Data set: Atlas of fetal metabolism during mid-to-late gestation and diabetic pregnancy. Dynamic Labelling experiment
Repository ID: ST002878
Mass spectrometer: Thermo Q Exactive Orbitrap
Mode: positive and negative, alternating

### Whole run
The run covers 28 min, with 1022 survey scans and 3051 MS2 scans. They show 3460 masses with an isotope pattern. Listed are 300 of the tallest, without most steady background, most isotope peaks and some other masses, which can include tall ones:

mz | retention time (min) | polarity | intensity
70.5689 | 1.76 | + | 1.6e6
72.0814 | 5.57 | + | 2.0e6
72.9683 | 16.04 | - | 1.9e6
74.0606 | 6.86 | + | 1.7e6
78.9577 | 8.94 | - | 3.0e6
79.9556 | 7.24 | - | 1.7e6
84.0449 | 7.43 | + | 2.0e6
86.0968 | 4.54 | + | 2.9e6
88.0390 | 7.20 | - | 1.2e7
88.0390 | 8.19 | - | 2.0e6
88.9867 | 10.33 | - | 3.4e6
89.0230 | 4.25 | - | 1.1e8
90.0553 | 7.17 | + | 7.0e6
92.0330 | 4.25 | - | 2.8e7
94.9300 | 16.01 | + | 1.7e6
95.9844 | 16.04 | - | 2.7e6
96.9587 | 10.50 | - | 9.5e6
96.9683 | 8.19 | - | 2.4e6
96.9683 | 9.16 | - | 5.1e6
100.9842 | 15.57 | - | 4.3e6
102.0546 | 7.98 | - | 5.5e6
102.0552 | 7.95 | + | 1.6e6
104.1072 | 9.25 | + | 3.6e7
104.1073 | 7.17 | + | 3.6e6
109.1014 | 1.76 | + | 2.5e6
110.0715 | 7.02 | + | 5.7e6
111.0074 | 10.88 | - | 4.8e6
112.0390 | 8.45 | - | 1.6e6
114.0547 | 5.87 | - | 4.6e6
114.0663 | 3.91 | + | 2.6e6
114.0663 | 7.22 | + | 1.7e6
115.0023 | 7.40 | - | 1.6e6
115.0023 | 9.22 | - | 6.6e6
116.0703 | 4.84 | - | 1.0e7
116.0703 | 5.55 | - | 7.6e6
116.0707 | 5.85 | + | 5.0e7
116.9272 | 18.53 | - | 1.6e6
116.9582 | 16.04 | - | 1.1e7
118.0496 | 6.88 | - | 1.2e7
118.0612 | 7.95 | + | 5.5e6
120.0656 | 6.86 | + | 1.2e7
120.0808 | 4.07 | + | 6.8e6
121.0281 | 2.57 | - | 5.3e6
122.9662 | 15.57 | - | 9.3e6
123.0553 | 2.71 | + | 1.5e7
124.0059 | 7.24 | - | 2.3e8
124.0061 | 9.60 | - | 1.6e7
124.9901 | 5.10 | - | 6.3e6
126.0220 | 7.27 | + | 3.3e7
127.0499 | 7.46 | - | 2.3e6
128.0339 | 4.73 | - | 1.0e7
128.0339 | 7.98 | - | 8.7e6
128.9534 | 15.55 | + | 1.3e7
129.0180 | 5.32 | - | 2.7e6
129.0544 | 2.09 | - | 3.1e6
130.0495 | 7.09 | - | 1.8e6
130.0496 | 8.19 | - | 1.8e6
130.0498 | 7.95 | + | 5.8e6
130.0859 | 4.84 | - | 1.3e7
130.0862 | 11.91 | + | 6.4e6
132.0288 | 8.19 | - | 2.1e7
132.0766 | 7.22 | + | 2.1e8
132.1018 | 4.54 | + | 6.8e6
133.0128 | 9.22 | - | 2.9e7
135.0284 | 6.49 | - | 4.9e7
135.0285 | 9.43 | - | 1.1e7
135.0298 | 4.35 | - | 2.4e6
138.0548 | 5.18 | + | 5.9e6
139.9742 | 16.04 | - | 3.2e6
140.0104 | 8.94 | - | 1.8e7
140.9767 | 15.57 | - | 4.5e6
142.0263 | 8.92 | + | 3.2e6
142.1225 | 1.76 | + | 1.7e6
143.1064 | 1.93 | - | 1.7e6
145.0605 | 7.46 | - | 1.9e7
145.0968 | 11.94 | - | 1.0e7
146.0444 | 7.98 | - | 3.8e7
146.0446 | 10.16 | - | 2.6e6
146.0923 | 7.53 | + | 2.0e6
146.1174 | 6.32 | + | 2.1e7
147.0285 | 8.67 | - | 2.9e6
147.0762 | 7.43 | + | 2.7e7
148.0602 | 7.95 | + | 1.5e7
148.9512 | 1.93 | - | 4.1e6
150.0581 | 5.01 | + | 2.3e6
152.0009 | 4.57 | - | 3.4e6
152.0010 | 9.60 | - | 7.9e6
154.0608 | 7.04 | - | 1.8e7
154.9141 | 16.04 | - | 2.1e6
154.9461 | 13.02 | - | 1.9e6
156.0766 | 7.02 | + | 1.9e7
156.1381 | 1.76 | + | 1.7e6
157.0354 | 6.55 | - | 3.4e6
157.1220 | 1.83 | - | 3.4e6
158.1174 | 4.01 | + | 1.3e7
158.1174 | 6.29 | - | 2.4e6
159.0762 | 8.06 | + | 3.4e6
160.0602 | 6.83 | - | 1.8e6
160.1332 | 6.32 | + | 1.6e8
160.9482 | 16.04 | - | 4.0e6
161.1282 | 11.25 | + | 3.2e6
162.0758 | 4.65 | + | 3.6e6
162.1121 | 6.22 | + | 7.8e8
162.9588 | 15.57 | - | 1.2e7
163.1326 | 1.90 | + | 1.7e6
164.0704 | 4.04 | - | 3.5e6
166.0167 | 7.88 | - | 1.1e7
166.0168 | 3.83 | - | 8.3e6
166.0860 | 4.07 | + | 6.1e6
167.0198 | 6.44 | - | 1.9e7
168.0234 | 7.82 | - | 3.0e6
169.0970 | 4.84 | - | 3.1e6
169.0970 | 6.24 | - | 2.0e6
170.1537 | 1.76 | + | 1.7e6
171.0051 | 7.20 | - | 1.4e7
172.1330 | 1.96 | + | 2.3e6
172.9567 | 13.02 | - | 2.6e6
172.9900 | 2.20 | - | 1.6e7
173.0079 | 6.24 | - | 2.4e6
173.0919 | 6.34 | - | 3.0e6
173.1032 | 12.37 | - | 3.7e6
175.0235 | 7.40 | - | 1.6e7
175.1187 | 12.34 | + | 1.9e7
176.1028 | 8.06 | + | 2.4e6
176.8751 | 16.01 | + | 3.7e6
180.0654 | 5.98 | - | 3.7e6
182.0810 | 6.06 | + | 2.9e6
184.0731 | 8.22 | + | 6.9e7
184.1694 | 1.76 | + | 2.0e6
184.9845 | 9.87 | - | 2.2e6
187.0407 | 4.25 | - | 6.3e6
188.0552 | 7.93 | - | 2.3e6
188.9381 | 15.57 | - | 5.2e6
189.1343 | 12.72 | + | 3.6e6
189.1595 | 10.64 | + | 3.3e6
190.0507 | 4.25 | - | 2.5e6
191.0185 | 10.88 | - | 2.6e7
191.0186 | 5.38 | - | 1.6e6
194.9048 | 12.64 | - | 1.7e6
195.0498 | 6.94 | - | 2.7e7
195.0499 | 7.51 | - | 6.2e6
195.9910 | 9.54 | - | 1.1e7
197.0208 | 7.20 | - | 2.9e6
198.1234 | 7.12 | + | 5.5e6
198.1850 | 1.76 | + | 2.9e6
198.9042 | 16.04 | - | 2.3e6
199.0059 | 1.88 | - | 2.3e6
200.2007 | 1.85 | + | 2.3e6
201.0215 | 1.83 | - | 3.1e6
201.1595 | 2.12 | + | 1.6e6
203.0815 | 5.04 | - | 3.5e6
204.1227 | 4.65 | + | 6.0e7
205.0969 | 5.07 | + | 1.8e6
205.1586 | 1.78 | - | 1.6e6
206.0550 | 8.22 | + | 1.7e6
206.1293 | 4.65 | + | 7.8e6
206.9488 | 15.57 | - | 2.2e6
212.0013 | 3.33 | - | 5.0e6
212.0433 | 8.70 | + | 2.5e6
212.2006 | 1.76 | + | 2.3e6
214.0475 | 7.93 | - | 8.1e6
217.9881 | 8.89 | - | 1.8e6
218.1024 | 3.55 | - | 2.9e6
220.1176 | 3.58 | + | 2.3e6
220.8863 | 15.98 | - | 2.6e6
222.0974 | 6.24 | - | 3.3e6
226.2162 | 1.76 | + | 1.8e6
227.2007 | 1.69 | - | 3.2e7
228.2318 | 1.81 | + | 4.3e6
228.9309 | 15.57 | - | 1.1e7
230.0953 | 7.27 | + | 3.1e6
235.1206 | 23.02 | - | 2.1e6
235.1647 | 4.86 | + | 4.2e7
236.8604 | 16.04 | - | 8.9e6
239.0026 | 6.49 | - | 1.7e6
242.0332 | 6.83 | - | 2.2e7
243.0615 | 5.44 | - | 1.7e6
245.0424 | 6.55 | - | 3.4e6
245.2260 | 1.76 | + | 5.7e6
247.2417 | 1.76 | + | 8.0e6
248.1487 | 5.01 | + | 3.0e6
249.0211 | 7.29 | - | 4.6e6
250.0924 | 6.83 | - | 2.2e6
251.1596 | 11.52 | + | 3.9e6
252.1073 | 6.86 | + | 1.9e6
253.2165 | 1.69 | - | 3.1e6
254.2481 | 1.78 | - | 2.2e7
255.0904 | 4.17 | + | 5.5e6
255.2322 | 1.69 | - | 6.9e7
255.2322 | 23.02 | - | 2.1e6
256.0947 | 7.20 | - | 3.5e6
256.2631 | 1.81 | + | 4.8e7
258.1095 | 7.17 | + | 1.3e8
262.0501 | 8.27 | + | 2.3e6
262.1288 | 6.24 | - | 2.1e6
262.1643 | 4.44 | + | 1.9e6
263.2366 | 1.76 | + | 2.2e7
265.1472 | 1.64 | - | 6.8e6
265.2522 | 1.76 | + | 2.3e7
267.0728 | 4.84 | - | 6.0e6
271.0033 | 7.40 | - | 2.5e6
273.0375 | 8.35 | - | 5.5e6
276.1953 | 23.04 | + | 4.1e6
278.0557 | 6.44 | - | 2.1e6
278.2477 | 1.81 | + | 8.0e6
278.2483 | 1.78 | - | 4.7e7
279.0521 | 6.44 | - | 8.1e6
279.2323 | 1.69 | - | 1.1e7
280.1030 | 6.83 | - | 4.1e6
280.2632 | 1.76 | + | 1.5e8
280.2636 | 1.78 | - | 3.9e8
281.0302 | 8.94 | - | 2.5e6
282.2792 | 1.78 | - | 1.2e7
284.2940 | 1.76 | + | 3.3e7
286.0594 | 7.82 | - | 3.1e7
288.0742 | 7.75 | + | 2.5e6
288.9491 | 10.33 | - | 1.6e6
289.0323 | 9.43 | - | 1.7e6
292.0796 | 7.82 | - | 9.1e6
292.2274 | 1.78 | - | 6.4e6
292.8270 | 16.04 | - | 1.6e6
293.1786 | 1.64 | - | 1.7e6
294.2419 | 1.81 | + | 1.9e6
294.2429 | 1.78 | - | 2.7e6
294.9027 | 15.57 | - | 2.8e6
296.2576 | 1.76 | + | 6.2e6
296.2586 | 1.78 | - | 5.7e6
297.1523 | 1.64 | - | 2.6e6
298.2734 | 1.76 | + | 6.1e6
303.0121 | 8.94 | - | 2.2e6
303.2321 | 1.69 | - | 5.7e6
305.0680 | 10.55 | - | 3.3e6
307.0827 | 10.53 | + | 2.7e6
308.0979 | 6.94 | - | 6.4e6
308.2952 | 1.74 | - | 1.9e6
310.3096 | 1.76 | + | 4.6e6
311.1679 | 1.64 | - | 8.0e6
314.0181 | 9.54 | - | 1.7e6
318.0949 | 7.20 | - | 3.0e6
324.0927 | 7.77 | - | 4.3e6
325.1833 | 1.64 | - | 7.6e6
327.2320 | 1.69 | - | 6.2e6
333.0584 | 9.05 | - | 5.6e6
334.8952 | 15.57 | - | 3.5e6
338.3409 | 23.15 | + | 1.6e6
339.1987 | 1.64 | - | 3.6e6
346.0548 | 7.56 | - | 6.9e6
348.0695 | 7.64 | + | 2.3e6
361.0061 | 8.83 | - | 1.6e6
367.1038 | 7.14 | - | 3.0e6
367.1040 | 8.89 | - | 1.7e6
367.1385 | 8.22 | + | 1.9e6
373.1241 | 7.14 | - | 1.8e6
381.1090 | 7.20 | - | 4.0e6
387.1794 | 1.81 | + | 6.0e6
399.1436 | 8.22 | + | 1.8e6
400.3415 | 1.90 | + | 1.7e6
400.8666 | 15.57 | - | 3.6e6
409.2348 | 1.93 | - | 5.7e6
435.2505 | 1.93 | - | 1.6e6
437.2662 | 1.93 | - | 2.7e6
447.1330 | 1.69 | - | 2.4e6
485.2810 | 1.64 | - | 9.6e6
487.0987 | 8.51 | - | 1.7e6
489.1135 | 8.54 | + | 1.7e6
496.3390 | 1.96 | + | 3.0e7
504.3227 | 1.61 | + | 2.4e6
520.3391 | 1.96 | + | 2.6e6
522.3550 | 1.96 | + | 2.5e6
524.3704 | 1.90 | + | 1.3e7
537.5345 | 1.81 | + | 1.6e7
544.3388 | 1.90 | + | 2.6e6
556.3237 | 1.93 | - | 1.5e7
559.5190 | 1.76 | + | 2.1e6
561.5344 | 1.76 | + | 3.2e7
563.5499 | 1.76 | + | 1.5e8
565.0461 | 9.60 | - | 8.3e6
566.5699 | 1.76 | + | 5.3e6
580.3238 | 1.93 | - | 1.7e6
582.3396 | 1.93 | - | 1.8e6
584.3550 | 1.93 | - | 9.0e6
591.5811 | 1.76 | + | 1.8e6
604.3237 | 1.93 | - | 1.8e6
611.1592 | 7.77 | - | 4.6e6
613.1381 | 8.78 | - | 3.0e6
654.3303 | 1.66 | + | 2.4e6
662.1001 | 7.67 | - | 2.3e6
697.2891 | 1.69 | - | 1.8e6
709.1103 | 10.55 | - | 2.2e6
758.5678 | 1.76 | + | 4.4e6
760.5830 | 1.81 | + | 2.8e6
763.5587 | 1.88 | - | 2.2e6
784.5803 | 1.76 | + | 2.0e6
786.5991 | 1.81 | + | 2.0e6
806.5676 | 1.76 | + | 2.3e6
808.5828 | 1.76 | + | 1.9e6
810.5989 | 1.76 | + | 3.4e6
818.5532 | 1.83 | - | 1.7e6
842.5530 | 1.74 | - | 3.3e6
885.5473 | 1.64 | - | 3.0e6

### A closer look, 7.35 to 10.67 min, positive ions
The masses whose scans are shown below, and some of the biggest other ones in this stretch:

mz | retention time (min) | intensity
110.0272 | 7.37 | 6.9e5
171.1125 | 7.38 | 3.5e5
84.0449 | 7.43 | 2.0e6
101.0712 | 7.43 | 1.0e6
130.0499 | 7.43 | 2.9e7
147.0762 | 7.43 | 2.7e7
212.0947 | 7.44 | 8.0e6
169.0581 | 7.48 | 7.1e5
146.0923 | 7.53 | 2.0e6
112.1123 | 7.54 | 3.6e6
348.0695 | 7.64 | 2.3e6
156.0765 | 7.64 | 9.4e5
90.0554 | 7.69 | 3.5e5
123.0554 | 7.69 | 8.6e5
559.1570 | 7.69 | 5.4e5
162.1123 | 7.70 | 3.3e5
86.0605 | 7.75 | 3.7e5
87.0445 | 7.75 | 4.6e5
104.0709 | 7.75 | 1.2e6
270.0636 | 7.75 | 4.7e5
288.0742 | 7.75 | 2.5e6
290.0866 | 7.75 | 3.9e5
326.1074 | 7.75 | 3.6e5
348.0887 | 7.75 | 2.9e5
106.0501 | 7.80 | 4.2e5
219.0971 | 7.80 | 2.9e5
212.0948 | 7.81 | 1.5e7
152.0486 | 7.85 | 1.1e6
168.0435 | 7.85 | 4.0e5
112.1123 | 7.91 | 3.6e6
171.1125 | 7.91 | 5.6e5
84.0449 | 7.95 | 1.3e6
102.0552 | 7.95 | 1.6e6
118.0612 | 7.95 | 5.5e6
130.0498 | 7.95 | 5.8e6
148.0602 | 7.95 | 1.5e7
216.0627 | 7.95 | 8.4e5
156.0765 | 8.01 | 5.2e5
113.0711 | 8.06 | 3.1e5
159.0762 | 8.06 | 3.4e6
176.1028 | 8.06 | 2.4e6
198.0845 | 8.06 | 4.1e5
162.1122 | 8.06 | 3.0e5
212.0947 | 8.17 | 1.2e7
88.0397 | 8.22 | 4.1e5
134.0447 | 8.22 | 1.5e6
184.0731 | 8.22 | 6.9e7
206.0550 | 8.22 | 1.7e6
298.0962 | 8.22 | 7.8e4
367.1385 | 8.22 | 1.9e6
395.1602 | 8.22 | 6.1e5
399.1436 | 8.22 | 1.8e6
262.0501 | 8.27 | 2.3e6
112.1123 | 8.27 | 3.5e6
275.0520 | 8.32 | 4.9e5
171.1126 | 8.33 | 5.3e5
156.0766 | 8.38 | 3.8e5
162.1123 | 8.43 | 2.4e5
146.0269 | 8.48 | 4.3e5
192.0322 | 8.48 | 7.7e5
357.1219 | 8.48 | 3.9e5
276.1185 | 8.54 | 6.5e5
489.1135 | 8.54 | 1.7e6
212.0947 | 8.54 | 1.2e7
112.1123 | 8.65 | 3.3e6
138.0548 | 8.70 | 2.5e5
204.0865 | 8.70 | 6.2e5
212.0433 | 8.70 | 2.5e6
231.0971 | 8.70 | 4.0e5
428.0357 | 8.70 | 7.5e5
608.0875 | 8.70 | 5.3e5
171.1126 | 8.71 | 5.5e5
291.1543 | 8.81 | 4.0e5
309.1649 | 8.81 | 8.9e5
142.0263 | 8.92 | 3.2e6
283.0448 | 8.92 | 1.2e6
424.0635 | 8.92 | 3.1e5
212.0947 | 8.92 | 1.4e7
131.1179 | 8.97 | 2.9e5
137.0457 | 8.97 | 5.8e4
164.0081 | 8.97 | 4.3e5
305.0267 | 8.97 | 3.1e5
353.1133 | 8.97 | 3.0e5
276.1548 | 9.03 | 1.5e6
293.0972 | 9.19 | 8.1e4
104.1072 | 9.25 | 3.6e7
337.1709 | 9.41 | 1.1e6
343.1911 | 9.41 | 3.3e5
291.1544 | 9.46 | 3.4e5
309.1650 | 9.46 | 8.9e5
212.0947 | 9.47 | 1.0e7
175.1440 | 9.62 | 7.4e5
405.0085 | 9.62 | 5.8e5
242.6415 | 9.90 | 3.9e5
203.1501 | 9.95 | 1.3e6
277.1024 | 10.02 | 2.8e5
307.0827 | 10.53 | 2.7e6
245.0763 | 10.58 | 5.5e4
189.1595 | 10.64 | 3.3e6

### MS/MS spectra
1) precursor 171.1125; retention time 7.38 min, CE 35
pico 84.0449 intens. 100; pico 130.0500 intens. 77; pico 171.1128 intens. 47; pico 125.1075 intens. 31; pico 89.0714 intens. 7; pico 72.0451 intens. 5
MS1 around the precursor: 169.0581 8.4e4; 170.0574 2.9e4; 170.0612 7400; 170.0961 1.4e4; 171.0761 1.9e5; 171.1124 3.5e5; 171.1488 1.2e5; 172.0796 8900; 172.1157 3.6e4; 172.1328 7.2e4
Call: Composition C8H15N2O2+; not identified further. Confidence 0.99. Class: Carboxylic acids and derivatives.
Annotated peaks:
  171.1128 C8H15N2O2+ (precursor)
  125.1075 C7H13N2+ (loss of CH2O2)
  89.0714 C3H9N2O+ (loss of C5H6O)
  84.0449 C4H6NO+ (loss of C4H9NO)
  72.0451 C3H6NO+ (loss of C5H9NO)

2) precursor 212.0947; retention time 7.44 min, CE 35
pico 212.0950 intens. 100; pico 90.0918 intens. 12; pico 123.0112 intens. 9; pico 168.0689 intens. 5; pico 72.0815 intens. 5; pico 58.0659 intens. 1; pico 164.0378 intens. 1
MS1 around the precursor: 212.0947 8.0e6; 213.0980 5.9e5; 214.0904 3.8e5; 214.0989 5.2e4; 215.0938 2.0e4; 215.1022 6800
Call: Composition C7H18NO4S+; not identified further. Confidence 1.00.
Annotated peaks:
  212.0950 C7H18NO4S+ (precursor)
  168.0689 C5H14NO3S+ (loss of C2H4O)
  164.0378 C5H10NO3S+
  123.0112 C3H7O3S+ (loss of C4H11NO)
  90.0918 C4H12NO+
  72.0815 C4H10N+
  58.0659 C3H8N+

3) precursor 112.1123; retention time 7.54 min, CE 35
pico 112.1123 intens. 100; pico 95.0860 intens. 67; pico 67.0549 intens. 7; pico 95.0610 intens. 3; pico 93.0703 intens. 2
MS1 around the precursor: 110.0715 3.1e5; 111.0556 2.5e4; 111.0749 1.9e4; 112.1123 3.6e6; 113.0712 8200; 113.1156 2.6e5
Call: Composition C7H14N+; not identified further. Confidence 1.00.
Annotated peaks:
  112.1123 C7H14N+ (precursor)
  95.0860 C7H11+ (loss of NH3)
  67.0549 C5H7+ (loss of C2H7N)

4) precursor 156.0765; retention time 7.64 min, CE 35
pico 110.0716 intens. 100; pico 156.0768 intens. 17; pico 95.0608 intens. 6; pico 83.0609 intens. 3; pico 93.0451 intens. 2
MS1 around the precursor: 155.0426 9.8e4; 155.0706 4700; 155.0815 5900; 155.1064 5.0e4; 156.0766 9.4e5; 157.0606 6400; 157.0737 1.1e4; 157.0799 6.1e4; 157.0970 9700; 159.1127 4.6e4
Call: [M+H]+ of histidine (C6H9N3O2); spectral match. NC(Cc1cnc[nH]1)C(=O)O Isomers are not excluded.
Annotated peaks:
  156.0768 C6H10N3O2+ (precursor)
  110.0716 C5H8N3+ histidine immonium
  95.0608 C5H7N2+ (loss of CH3NO2)
  93.0451 C5H5N2+ (loss of CH5NO2)
  83.0609 C4H7N2+ (piece *Cc1cnc[nH]1)

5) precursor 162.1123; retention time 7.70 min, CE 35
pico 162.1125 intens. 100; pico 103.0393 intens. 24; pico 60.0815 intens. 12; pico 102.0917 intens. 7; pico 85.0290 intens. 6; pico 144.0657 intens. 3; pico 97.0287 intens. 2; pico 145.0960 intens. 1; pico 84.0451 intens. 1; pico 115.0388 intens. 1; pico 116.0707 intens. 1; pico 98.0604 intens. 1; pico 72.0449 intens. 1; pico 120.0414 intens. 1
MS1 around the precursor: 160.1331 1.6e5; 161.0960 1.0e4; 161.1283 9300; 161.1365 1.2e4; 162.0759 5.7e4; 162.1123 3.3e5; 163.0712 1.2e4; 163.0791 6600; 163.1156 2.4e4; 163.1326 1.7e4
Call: Composition C7H16NO3+; not identified further. Confidence 1.00.
Annotated peaks:
  162.1125 C7H16NO3+ (precursor)
  103.0393 C4H7O3+ (loss of C3H9N)
  102.0917 C5H12NO+ (loss of C2H4O2)
  85.0290 C4H5O2+
  60.0815 C3H10N+

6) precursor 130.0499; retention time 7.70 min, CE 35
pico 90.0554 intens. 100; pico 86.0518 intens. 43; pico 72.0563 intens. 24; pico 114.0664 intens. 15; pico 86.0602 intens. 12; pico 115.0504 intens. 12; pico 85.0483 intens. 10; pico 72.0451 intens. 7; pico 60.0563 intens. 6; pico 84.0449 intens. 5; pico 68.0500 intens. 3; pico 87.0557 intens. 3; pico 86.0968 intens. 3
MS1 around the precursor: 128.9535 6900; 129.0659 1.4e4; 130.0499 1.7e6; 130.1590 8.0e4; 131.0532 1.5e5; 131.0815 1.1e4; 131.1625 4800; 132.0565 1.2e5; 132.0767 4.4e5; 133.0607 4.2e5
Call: Composition C5H8NO3+; not identified further. Another ion of the same compound would help confirm this. Confidence 0.91.
Annotated peaks:
  86.0602 C4H8NO+ (loss of CO2)
  84.0449 C4H6NO+ (loss of CH2O2)
  72.0451 C3H6NO+ (loss of C2H2O2)

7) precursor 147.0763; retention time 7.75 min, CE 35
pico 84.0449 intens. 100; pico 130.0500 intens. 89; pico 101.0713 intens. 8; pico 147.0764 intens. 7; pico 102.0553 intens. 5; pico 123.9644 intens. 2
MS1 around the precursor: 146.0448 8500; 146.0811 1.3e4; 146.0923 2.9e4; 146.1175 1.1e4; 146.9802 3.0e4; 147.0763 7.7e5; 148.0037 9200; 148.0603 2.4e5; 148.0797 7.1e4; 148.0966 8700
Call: Glutamine, C5H10N2O3, [M+H]+, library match (level 2). SMILES OC(=O)C(N)CCC(N)=O Regioisomers cannot be ruled out by MS2.
Annotated peaks:
  147.0764 C5H11N2O3+ (precursor)
  130.0500 C5H8NO3+ (loss of NH3)
  102.0553 C4H8NO2+ (loss of CH3NO)
  101.0713 C4H9N2O+ (loss of CH2O2)
  84.0449 C4H6NO+ (loss of CH5NO2)

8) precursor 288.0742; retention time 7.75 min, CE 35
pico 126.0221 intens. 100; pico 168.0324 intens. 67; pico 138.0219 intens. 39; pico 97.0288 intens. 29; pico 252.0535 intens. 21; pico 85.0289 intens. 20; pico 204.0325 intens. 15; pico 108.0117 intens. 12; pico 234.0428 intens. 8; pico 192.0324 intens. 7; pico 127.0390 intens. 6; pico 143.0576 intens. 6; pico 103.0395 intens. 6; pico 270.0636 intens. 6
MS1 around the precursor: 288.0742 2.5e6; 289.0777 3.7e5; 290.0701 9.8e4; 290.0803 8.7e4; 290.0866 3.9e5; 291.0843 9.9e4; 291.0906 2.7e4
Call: Ion C8H18NO8S+, likely [M+H]+ of C8H17NO8S; structure open. Confidence 0.98.
Annotated peaks:
  270.0636 C8H16NO7S+ (loss of H2O)
  252.0535 C8H14NO6S+ (loss of 2 H2O)
  234.0428 C8H12NO5S+ (loss of 3 H2O)
  204.0325 C7H10NO4S+
  192.0324 C6H10NO4S+
  168.0324 C4H10NO4S+
  138.0219 C3H8NO3S+
  127.0390 C6H7O3+
  126.0221 C2H8NO3S+
  108.0117 C2H6NO2S+
  103.0395 C4H7O3+
  97.0288 C5H5O2+
  85.0289 C4H5O2+
Ranked candidates for C8H17NO8S [M+H]+:
  O=C(CNCCS(=O)(=O)O)C(O)C(O)C(O)CO 24%
  O=CC(NCCS(=O)(=O)O)C(O)C(O)C(O)CO (in silico) 12%
  none of these 64%

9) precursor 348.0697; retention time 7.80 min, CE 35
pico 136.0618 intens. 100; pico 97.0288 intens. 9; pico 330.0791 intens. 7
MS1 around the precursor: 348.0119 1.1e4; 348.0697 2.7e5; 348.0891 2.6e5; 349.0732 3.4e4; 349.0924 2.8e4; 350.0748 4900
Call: [M+H]+ of C10H14N5O7P: 3'-AMP, Nc1ncnc2c1ncn2C1OC(CO)C(OP(=O)(O)O)C1O, or an isomer much like it. Confidence 0.94. Class: Purine nucleotides.
Annotated peaks:
  136.0618 C5H6N5+
  97.0288 C5H5O2+

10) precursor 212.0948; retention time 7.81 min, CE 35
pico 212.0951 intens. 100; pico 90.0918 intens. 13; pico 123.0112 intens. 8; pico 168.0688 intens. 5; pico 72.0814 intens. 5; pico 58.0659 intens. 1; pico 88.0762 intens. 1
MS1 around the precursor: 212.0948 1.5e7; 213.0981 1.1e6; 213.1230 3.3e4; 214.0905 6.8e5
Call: Composition C7H18NO4S+; not identified further. Confidence 1.00. Class: Organic sulfonic acids and derivatives.
Annotated peaks:
  212.0951 C7H18NO4S+ (precursor)
  168.0688 C5H14NO3S+ (loss of C2H4O)
  123.0112 C3H7O3S+ (loss of C4H11NO)
  90.0918 C4H12NO+
  88.0762 C4H10NO+
  72.0814 C4H10N+
  58.0659 C3H8N+

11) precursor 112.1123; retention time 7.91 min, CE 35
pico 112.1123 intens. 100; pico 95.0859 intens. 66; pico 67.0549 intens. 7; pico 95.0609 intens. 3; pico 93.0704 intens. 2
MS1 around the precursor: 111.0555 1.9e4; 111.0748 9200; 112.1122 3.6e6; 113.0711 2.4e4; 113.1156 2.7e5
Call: Composition C7H14N+; not identified further. Confidence 1.00.
Annotated peaks:
  112.1123 C7H14N+ (precursor)
  95.0859 C7H11+ (loss of NH3)
  67.0549 C5H7+ (loss of C2H7N)

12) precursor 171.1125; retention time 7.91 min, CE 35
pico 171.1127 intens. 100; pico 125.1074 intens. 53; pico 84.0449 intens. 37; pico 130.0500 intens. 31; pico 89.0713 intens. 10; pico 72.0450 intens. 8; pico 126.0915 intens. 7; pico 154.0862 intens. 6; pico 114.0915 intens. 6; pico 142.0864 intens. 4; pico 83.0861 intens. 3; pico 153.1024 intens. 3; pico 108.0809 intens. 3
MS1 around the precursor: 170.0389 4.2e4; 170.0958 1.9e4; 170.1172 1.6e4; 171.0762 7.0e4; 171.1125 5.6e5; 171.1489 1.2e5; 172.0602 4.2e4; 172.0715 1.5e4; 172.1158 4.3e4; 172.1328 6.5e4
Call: Ion C8H15N2O2+, likely [M+H]+ of C8H14N2O2; structure open. Confidence 0.95. Class: Carboxylic acids and derivatives.
Annotated peaks:
  171.1127 C8H15N2O2+ (precursor)
  154.0862 C8H12NO2+ (loss of NH3)
  153.1024 C8H13N2O+ (loss of H2O)
  142.0864 C7H12NO2+ (loss of CH3N)
  126.0915 C7H12NO+ (loss of CH3NO)
  125.1074 C7H13N2+ (loss of CH2O2)
  114.0915 C6H12NO+ (loss of C2H3NO)
  108.0809 C7H10N+ (loss of CH5NO2)
  89.0713 C3H9N2O+ (loss of C5H6O)
  84.0449 C4H6NO+ (loss of C4H9NO)
  83.0861 C6H11+ (loss of C2H4N2O2)
  72.0450 C3H6NO+ (loss of C5H9NO)
Ranked candidates for C8H14N2O2 [M+H]+:
  2-(2-cyanoethylamino)-3-methylbutanoic acid, CC(C)C(NCCC#N)C(=O)O 6%
  CC1=NCCCCC(C(=O)O)N1 6%
  none of these 88%

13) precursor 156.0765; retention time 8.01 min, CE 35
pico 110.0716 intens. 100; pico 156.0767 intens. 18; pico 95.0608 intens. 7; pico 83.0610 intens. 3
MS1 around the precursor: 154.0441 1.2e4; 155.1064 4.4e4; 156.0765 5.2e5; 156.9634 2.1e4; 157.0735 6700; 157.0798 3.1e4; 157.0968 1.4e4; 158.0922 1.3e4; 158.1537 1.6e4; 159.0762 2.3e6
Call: C6H9N3O2, seen as [M+H]+; assigned to histidine, NC(Cc1c[nH]cn1)C(=O)O. Confidence 0.91. Class: Carboxylic acids and derivatives.
Annotated peaks:
  156.0767 C6H10N3O2+ (precursor)
  110.0716 C5H8N3+ histidine immonium
  95.0608 C5H7N2+ (loss of CH3NO2)
Ranked candidates for C6H9N3O2 [M+H]+:
  histidine, NC(Cc1c[nH]cn1)C(=O)O 91%
  none of these 9%

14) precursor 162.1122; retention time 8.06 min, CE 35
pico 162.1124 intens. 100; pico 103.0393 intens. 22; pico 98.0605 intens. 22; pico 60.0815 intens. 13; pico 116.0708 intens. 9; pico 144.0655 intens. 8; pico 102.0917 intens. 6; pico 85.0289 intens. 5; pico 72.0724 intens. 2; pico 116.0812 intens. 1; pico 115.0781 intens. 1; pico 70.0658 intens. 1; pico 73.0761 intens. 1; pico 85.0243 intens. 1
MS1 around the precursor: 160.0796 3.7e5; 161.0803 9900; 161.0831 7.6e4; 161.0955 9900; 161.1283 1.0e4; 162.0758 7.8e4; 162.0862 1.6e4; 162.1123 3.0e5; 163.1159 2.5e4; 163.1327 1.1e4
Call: Composition C7H16NO3+; not identified further. Confidence 1.00. Class: Organonitrogen compounds.
Annotated peaks:
  162.1124 C7H16NO3+ (precursor)
  116.0708 C5H10NO2+ (loss of C2H6O)
  103.0393 C4H7O3+ (loss of C3H9N)
  102.0917 C5H12NO+ (loss of C2H4O2)
  98.0605 C5H8NO+
  85.0289 C4H5O2+
  70.0658 C4H8N+ (loss of C3H8O3)
  60.0815 C3H10N+

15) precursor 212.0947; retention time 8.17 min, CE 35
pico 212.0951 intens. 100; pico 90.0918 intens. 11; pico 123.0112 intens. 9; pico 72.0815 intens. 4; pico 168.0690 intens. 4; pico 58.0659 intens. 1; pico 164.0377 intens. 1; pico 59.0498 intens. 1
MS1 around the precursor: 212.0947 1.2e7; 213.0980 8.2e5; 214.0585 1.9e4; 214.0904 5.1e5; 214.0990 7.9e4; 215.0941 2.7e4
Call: Composition C7H18NO4S+; not identified further. Confidence 1.00.
Annotated peaks:
  212.0951 C7H18NO4S+ (precursor)
  168.0690 C5H14NO3S+ (loss of C2H4O)
  164.0377 C5H10NO3S+
  123.0112 C3H7O3S+ (loss of C4H11NO)
  90.0918 C4H12NO+
  72.0815 C4H10N+
  59.0498 C3H7O+
  58.0659 C3H8N+

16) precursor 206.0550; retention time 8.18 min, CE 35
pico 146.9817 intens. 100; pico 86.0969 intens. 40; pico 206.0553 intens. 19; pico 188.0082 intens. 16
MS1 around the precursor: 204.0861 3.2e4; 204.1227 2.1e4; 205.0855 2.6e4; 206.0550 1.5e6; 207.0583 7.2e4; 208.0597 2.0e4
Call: Likely Phosphocholine, C[N+](C)(C)CCOP(=O)([O-])O (C5H14NO4P, [M+Na]+). Confidence 0.88.
Annotated peaks:
  206.0553 C5H14NNaO4P+ (precursor)
  146.9817 C2H5NaO4P+ (loss of C3H9N)
  86.0969 C5H12N+
Ranked candidates for C5H14NO4P [M+Na]+:
  Phosphocholine, C[N+](C)(C)CCOP(=O)([O-])O 88%
  none of these 12%

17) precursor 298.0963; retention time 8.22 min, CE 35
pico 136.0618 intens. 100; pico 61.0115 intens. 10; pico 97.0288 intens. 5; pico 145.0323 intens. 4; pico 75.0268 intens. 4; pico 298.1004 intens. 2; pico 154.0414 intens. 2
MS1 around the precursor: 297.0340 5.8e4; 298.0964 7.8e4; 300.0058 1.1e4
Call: Level 2: 5'-methylthioadenosine | C11H15N5O3S | [M+H]+ | CSCC1OC(n2cnc3c(N)ncnc32)C(O)C1O Stereochemistry is not determined.
Annotated peaks:
  298.1004 C11H16N5O3S+ (precursor)
  145.0323 C6H9O2S+
  136.0618 C5H6N5+ protonated adenine
  97.0288 C5H5O2+
  75.0268 C3H7S+
  61.0115 C2H5S+

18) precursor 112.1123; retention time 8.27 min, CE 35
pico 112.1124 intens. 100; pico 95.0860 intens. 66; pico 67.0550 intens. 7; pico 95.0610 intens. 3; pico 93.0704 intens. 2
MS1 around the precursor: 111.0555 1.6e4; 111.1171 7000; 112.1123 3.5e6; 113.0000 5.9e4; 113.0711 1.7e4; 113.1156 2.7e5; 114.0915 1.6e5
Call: Composition C7H14N+; not identified further. Confidence 1.00.
Annotated peaks:
  112.1124 C7H14N+ (precursor)
  95.0860 C7H11+ (loss of NH3)
  67.0550 C5H7+ (loss of C2H7N)

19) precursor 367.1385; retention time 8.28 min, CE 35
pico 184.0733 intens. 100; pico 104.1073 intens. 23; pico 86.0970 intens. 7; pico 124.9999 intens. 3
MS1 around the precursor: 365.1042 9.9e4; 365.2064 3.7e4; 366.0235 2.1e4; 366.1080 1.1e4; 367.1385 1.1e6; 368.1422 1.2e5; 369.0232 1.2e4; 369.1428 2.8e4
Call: Appears at about the same time as scan 16, and the two masses fit one molecule, C5H14NO4P, as [M+Na]+ there and [2M+H]+ here. That would make the ion C10H29N2O8P2+.
Annotated peaks:
  184.0733 C5H15NO4P+
  104.1073 C5H14NO+
  86.0970 C5H12N+

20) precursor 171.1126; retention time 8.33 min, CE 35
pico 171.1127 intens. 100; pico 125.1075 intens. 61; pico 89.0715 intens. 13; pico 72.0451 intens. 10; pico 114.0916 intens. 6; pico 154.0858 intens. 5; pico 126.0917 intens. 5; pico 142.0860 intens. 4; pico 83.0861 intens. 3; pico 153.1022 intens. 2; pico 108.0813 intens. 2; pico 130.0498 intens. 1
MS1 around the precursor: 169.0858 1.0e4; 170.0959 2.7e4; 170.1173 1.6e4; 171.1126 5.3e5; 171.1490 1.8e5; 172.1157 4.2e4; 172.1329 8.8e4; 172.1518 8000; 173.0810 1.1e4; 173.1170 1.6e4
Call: Composition C8H15N2O2+; not identified further. Confidence 0.99.
Annotated peaks:
  171.1127 C8H15N2O2+ (precursor)
  154.0858 C8H12NO2+ (loss of NH3)
  142.0860 C7H12NO2+ (loss of CH3N)
  126.0917 C7H12NO+ (loss of CH3NO)
  125.1075 C7H13N2+ (loss of CH2O2)
  114.0916 C6H12NO+ (loss of C2H3NO)
  89.0715 C3H9N2O+ (loss of C5H6O)
  83.0861 C6H11+ (loss of C2H4N2O2)
  72.0451 C3H6NO+ (loss of C5H9NO)

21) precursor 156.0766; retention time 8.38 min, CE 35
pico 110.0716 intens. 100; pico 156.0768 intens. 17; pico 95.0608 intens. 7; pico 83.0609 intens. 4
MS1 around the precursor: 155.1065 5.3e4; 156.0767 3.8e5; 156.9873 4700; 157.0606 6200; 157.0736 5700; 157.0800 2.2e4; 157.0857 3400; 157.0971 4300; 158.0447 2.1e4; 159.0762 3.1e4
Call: C6H9N3O2, seen as [M+H]+; assigned to histidine, NC(Cc1c[nH]cn1)C(=O)O. Confidence 0.91.
Annotated peaks:
  156.0768 C6H10N3O2+ (precursor)
  110.0716 C5H8N3+ histidine immonium
  95.0608 C5H7N2+ (loss of CH3NO2)
Ranked candidates for C6H9N3O2 [M+H]+:
  histidine, NC(Cc1c[nH]cn1)C(=O)O 91%
  none of these 9%

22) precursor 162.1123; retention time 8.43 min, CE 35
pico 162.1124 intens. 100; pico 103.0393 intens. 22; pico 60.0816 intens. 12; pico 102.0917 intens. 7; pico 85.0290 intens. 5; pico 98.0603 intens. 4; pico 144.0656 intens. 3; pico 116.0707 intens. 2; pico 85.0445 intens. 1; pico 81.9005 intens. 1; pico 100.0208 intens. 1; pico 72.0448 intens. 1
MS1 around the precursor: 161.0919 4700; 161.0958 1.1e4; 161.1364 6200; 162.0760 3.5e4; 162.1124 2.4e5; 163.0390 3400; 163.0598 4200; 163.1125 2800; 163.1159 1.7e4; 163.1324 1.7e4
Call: Composition C7H16NO3+; not identified further. Confidence 1.00.
Annotated peaks:
  162.1124 C7H16NO3+ (precursor)
  116.0707 C5H10NO2+ (loss of C2H6O)
  103.0393 C4H7O3+ (loss of C3H9N)
  102.0917 C5H12NO+ (loss of C2H4O2)
  98.0603 C5H8NO+
  85.0290 C4H5O2+
  60.0816 C3H10N+

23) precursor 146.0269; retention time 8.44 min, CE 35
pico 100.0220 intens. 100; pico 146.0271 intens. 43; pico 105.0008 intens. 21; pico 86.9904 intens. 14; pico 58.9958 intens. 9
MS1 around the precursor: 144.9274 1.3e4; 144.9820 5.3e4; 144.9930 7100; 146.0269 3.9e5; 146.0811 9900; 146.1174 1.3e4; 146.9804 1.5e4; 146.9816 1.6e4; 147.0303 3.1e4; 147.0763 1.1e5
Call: Composition C5H8NO2S+; not identified further. Possibly formed in the source. Confidence 1.00.
Annotated peaks:
  146.0271 C5H8NO2S+ (precursor)
  105.0008 C3H5O2S+ (loss of C2H3N)
  100.0220 C4H6NS+ (loss of CH2O2)
  86.9904 C3H3OS+ (loss of C2H5NO)
  58.9958 C2H3S+ (loss of C3H5NO2)

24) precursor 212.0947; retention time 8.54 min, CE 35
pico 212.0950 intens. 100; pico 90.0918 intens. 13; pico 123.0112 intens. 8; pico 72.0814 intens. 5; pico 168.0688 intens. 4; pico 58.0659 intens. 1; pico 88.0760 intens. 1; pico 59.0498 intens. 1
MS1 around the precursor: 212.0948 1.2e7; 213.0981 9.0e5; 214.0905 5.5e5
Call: Composition C7H18NO4S+; not identified further. Confidence 1.00.
Annotated peaks:
  212.0950 C7H18NO4S+ (precursor)
  168.0688 C5H14NO3S+ (loss of C2H4O)
  123.0112 C3H7O3S+ (loss of C4H11NO)
  90.0918 C4H12NO+
  88.0760 C4H10NO+
  72.0814 C4H10N+
  58.0659 C3H8N+

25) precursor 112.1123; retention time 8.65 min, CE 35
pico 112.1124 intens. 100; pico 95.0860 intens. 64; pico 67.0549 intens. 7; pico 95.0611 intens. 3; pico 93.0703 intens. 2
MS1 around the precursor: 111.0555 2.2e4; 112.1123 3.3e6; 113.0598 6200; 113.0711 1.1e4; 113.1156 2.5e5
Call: Composition C7H14N+; not identified further. Confidence 1.00.
Annotated peaks:
  112.1124 C7H14N+ (precursor)
  95.0860 C7H11+ (loss of NH3)
  67.0549 C5H7+ (loss of C2H7N)

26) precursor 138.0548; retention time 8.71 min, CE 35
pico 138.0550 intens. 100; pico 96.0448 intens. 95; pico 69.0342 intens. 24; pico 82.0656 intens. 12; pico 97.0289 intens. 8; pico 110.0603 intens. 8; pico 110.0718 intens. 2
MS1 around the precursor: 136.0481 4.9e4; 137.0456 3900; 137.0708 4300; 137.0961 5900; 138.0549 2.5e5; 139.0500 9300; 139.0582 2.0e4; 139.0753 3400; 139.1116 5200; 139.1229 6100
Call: Composition C7H8NO2+; not identified further. Confidence 1.00.
Annotated peaks:
  138.0550 C7H8NO2+ (precursor)
  110.0603 C6H8NO+ (loss of CO)
  97.0289 C5H5O2+ (loss of C2H3N)
  96.0448 C5H6NO+ (loss of C2H2O)
  82.0656 C5H8N+ (loss of C2O2)
  69.0342 C4H5O+ (loss of C3H3NO)

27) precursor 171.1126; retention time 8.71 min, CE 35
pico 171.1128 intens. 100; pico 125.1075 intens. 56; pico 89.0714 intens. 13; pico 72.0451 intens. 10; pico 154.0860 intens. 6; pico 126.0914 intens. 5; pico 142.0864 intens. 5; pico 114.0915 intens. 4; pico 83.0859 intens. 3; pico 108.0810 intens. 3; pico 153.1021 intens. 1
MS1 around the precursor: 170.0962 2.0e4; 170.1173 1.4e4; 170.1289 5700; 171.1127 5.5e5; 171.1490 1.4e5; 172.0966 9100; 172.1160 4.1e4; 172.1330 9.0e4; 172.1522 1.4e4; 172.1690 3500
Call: Composition C8H15N2O2+; not identified further. Confidence 0.99.
Annotated peaks:
  171.1128 C8H15N2O2+ (precursor)
  154.0860 C8H12NO2+ (loss of NH3)
  142.0864 C7H12NO2+ (loss of CH3N)
  126.0914 C7H12NO+ (loss of CH3NO)
  125.1075 C7H13N2+ (loss of CH2O2)
  114.0915 C6H12NO+ (loss of C2H3NO)
  108.0810 C7H10N+ (loss of CH5NO2)
  89.0714 C3H9N2O+ (loss of C5H6O)
  83.0859 C6H11+ (loss of C2H4N2O2)
  72.0451 C3H6NO+ (loss of C5H9NO)

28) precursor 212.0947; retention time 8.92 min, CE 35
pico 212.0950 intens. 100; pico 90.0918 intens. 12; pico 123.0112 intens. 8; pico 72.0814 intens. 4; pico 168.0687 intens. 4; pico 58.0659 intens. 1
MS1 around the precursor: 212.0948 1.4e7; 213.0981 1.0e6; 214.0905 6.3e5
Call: Composition C7H18NO4S+; not identified further. Confidence 1.00.
Annotated peaks:
  212.0950 C7H18NO4S+ (precursor)
  168.0687 C5H14NO3S+ (loss of C2H4O)
  123.0112 C3H7O3S+ (loss of C4H11NO)
  90.0918 C4H12NO+
  72.0814 C4H10N+
  58.0659 C3H8N+

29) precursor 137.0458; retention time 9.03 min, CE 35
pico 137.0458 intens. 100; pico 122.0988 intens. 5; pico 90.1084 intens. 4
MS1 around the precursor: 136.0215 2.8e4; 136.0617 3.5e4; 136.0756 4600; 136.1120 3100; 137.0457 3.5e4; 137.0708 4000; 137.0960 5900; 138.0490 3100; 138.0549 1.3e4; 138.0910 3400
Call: Composition C5H5N4O+; not identified further. A better scan would help confirm this.

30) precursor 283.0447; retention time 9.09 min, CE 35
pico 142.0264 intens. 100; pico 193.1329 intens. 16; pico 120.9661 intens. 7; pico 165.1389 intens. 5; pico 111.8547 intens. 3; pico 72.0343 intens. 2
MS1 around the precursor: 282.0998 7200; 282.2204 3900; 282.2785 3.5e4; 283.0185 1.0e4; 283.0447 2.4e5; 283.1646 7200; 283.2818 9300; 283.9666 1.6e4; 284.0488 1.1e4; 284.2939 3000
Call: Composition C4H17N2O8P2+; not identified further. A better scan would help confirm this. Confidence 0.91.
Annotated peaks:
  142.0264 C2H9NO4P+

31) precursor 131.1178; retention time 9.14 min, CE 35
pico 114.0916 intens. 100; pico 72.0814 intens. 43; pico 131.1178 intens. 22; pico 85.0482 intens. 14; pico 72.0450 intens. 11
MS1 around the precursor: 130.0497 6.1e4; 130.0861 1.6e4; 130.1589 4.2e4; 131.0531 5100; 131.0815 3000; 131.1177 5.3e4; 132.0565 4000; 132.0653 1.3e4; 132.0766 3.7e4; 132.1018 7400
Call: C6H14N2O, seen as [M+H]+; assigned to N-acetylputrescine, CC(=O)NCCCCN. Confidence 0.99. Class: Carboximidic acids and derivatives.
Annotated peaks:
  131.1178 C6H15N2O+ (precursor)
  114.0916 C6H12NO+ (loss of NH3)
  72.0814 C4H10N+ (piece *CCCCN)
  72.0450 C3H6NO+ (loss of C3H9N)
Ranked candidates for C6H14N2O [M+H]+:
  N-acetylputrescine, CC(=O)NCCCCN 99%
  none of these 1%

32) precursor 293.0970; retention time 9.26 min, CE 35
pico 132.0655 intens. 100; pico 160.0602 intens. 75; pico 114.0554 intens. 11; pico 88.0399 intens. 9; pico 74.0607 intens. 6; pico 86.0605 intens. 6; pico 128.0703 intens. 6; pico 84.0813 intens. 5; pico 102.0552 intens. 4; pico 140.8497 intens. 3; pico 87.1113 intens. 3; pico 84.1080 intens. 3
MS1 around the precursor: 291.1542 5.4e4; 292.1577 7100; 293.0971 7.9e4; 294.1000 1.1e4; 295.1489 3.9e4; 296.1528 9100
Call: [M+H]+, C10H16N2O8, O=C(O)CN(CCN(CC(=O)O)CC(=O)O)CC(=O)O, EDTA [level 2] Isomers are not excluded.
Annotated peaks:
  160.0602 C6H10NO4+ (piece *CCN(CC(=O)O)CC(=O)O)
  132.0655 C5H10NO3+
  114.0554 C5H8NO2+
  102.0552 C4H8NO2+
  88.0399 C3H6NO2+
  86.0605 C4H8NO+
  74.0607 C3H8NO+

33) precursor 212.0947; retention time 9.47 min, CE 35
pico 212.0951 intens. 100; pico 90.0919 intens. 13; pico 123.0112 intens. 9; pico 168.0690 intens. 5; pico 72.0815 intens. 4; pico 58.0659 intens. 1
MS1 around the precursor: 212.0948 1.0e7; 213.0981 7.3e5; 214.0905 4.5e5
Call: Composition C7H18NO4S+; not identified further. Confidence 1.00.
Annotated peaks:
  212.0951 C7H18NO4S+ (precursor)
  168.0690 C5H14NO3S+ (loss of C2H4O)
  123.0112 C3H7O3S+ (loss of C4H11NO)
  90.0919 C4H12NO+
  72.0815 C4H10N+
  58.0659 C3H8N+

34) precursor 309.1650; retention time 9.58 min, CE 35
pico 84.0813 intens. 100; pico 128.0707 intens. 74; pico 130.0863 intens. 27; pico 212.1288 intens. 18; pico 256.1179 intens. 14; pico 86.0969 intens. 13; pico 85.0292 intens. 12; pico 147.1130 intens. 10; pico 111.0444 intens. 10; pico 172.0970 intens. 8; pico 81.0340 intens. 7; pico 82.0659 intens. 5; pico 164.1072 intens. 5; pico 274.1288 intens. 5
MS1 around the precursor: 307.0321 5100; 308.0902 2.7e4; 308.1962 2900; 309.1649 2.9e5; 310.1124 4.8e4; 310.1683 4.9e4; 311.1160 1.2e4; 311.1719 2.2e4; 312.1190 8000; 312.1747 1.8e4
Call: [M+H]+ of C12H24N2O7; best candidate, uncertain: fructosyl-lysine, NC(CCCCNCC(=O)C(O)C(O)C(O)CO)C(=O)O. Confidence 0.52. Class: Carboxylic acids and derivatives.
Annotated peaks:
  274.1288 C12H20NO6+ (loss of H2O + NH3)
  256.1179 C12H18NO5+ (loss of 2 H2O + NH3)
  212.1288 C11H18NO3+
  172.0970 C8H14NO3+
  164.1072 C10H14NO+
  147.1130 C6H15N2O2+
  130.0863 C6H12NO2+
  128.0707 C6H10NO2+
  111.0444 C6H7O2+
  86.0969 C5H12N+
  85.0292 C4H5O2+
  84.0813 C5H10N+
  82.0659 C5H8N+
  81.0340 C5H5O+
Ranked candidates for C12H24N2O7 [M+H]+:
  fructosyl-lysine, NC(CCCCNCC(=O)C(O)C(O)C(O)CO)C(=O)O 52%
  NC(CCCCNC(C=O)C(O)C(O)C(O)CO)C(=O)O 9%
  NC(CCCCNC1OC(CO)C(O)C(O)C1O)C(=O)O 7%
  NC(CCCCNC1(CO)OC(CO)C(O)C1O)C(=O)O 3%
  Glucoselysine, NC(CCCCNC1C(O)OC(CO)C(O)C1O)C(=O)O 3%
  none of these 26%

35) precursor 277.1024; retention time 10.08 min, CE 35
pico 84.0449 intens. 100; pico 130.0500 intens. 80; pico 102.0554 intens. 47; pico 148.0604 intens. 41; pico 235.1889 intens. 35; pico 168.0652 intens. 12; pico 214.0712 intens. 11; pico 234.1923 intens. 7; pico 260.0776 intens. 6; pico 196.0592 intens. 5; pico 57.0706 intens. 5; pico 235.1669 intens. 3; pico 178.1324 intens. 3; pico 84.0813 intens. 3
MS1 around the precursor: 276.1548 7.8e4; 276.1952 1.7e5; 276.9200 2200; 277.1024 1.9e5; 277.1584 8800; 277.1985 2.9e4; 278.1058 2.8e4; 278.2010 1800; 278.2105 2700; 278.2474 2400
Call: Likely .gamma.-Glutamyl-L-glutamic Acid, NC(CCC(=O)NC(CCC(=O)O)C(=O)O)C(=O)O (C10H16N2O7, [M+H]+). Confidence 0.82. Class: Carboxylic acids and derivatives.
Annotated peaks:
  260.0776 C10H14NO7+ (loss of NH3)
  214.0712 C9H12NO5+ (loss of CH5NO2)
  168.0652 C8H10NO3+
  148.0604 C5H10NO4+ (piece *NC(CCC(=O)O)C(=O)O)
  130.0500 C5H8NO3+ (piece *C(=O)CCC(N)C(=O)O)
  102.0554 C4H8NO2+ (piece *CCC(N)C(=O)O)
  84.0449 C4H6NO+
  57.0706 C4H9+
Ranked candidates for C10H16N2O7 [M+H]+:
  .gamma.-Glutamyl-L-glutamic Acid, NC(CCC(=O)NC(CCC(=O)O)C(=O)O)C(=O)O 82%
  Glu-glu, NC(CCC(=O)O)C(=O)NC(CCC(=O)O)C(=O)O 5%
  none of these 13%

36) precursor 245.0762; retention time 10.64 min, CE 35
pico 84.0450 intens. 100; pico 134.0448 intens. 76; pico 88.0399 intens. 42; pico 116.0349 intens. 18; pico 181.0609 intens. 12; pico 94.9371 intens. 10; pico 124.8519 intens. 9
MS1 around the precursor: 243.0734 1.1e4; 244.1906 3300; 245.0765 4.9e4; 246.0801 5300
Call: Ion C9H13N2O6+, likely [M+H]+ of C9H12N2O6; structure open. Confidence 0.91.
Annotated peaks:
  181.0609 C8H9N2O3+ (loss of CH2O2 + H2O)
  134.0448 C4H8NO4+
  116.0349 C4H6NO3+
  88.0399 C3H6NO2+
  84.0450 C4H6NO+
Ranked candidates for C9H12N2O6 [M+H]+:
  PyroGlu-Asp, O=C(O)CC(NC(=O)C1CCC(=O)N1)C(=O)O 54%
  none of these 46%

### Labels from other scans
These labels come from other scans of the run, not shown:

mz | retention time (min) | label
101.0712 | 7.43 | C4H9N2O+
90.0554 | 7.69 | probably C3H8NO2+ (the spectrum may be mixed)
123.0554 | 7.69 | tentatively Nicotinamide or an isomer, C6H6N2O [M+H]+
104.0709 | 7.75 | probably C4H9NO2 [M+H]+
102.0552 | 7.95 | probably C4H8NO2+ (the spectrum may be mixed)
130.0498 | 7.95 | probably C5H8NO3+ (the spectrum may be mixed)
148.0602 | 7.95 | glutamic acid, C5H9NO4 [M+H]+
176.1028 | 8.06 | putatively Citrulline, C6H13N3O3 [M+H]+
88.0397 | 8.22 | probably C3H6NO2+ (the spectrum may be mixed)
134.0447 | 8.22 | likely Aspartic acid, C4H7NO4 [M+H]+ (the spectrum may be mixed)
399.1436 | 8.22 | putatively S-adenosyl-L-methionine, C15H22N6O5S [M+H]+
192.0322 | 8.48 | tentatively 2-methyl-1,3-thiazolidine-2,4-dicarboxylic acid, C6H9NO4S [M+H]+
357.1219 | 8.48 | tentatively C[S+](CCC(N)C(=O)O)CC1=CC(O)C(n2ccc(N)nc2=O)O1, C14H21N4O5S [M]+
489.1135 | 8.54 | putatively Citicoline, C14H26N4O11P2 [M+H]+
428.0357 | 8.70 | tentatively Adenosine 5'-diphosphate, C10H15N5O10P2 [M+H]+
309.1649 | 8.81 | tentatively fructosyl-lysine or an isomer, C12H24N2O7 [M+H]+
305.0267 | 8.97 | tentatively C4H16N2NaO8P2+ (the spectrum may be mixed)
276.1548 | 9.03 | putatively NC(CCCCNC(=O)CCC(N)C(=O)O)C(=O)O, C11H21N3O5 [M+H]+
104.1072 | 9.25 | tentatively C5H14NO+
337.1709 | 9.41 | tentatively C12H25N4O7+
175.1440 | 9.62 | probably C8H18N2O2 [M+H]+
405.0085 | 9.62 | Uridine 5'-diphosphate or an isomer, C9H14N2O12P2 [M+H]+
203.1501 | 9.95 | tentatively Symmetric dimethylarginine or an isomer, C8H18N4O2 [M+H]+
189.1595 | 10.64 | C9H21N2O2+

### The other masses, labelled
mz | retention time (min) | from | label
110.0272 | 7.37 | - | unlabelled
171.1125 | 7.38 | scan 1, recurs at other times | C8H15N2O2+ (perhaps background, or a peak's tail)
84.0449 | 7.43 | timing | probably an in-source fragment of the molecule that gives 147.0762 (putatively Glutamine)
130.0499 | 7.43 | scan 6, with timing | probably [M+H-NH3]+ of the molecule that gives 147.0762 (putatively Glutamine)
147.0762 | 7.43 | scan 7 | putatively Glutamine, C5H10N2O3 [M+H]+
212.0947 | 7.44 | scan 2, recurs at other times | C7H18NO4S+ (perhaps background, or a peak's tail)
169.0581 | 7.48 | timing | probably [M+Na]+ of the molecule that gives 147.0762 (putatively Glutamine)
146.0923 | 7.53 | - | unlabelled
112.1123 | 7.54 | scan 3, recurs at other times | C7H14N+ (perhaps background, or a peak's tail)
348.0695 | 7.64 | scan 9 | 3'-AMP or an isomer, C10H14N5O7P [M+H]+
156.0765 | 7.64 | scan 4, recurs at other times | putatively histidine, C6H9N3O2 [M+H]+ (perhaps background, or a peak's tail)
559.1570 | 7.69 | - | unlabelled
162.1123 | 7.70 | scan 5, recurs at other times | C7H16NO3+ (perhaps background, or a peak's tail)
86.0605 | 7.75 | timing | probably [M+H-H2O]+ of the molecule that gives 104.0709 (C4H9NO2)
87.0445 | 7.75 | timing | probably [M+H-NH3]+ of the molecule that gives 104.0709 (C4H9NO2)
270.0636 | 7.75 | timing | probably [M+H-H2O]+ of the molecule that gives 288.0742 (C8H17NO8S)
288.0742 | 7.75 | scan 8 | probably C8H17NO8S [M+H]+
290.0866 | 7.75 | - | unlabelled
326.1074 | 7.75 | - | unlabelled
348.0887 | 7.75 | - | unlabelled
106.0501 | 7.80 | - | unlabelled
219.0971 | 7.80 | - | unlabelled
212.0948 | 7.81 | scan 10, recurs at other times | C7H18NO4S+ (perhaps background, or a peak's tail)
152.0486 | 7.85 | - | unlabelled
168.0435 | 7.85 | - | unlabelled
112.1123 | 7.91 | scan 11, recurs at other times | C7H14N+ (perhaps background, or a peak's tail)
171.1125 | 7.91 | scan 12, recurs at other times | probably C8H14N2O2 [M+H]+ (perhaps background, or a peak's tail)
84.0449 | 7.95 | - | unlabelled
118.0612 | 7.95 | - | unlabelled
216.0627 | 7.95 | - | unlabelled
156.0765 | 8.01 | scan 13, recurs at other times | histidine, C6H9N3O2 [M+H]+ (perhaps background, or a peak's tail)
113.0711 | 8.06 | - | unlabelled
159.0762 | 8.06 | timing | probably [M+H-NH3]+ of the molecule that gives 176.1028 (putatively Citrulline)
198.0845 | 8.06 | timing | probably [M+Na]+ of the molecule that gives 176.1028 (putatively Citrulline)
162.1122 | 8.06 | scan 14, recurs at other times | C7H16NO3+ (perhaps background, or a peak's tail)
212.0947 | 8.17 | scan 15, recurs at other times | C7H18NO4S+ (perhaps background, or a peak's tail)
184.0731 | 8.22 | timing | probably [M+H]+ of the molecule that gives 206.0550 (likely Phosphocholine)
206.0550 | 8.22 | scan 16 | likely Phosphocholine, C5H14NO4P [M+Na]+
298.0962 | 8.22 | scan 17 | putatively 5'-methylthioadenosine, C11H15N5O3S [M+H]+
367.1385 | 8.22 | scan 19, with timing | probably [2M+H]+ of the molecule that gives 206.0550 (likely Phosphocholine)
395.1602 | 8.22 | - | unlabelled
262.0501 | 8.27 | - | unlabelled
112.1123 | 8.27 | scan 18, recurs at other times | C7H14N+ (perhaps background, or a peak's tail)
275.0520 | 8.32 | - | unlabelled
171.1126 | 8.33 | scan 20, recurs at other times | C8H15N2O2+ (perhaps background, or a peak's tail)
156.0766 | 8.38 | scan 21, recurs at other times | histidine, C6H9N3O2 [M+H]+ (perhaps background, or a peak's tail)
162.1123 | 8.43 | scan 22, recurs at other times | C7H16NO3+ (perhaps background, or a peak's tail)
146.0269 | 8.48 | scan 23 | C5H8NO2S+
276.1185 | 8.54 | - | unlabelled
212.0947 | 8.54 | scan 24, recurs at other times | C7H18NO4S+ (perhaps background, or a peak's tail)
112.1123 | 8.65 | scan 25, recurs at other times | C7H14N+ (perhaps background, or a peak's tail)
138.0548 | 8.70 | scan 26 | C7H8NO2+
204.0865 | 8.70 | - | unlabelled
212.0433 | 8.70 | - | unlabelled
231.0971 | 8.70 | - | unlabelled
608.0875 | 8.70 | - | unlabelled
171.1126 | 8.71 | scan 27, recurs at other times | C8H15N2O2+ (perhaps background, or a peak's tail)
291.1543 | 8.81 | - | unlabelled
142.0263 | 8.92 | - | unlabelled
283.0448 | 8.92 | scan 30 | probably C4H17N2O8P2+
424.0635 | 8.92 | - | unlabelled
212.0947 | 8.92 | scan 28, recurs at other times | C7H18NO4S+ (perhaps background, or a peak's tail)
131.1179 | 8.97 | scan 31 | N-acetylputrescine, C6H14N2O [M+H]+
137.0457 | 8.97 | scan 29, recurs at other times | probably C5H5N4O+ (perhaps background, or a peak's tail)
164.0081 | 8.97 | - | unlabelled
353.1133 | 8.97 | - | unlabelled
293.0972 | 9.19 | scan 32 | putatively EDTA, C10H16N2O8 [M+H]+, usually a lab contaminant
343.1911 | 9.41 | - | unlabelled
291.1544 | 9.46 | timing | probably [M+H-H2O]+ of the molecule that gives 309.1650 (tentatively fructosyl-lysine)
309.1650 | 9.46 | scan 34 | tentatively fructosyl-lysine, C12H24N2O7 [M+H]+
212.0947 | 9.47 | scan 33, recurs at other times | C7H18NO4S+ (perhaps background, or a peak's tail)
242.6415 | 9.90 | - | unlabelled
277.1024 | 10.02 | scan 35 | likely .gamma.-Glutamyl-L-glutamic Acid, C10H16N2O7 [M+H]+
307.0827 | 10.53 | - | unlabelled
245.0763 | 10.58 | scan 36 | probably C9H12N2O6 [M+H]+

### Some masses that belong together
- At 7.43 min, 4 masses probably come from one molecule, putatively Glutamine (C5H10N2O3): 147.0762 [M+H]+, 169.0581 [M+Na]+, 130.0499 [M+H-NH3]+ and 84.0449 fragment.
- At 7.75 min, 2 masses probably come from one molecule, C8H17NO8S: 288.0742 [M+H]+ and 270.0636 [M+H-H2O]+.
- At 7.75 min, 3 masses probably come from one molecule, C4H9NO2: 104.0709 [M+H]+, 86.0605 [M+H-H2O]+ and 87.0445 [M+H-NH3]+.
- At 8.06 min, 3 masses probably come from one molecule, putatively Citrulline (C6H13N3O3): 176.1028 [M+H]+, 198.0845 [M+Na]+ and 159.0762 [M+H-NH3]+.
- At 8.22 min, 3 masses probably come from one molecule, likely Phosphocholine (C5H14NO4P): 206.0550 [M+Na]+, 184.0731 [M+H]+ and 367.1385 [2M+H]+.
- At 9.46 min, 2 masses probably come from one molecule, tentatively fructosyl-lysine (C12H24N2O7): 309.1650 [M+H]+ and 291.1544 [M+H-H2O]+.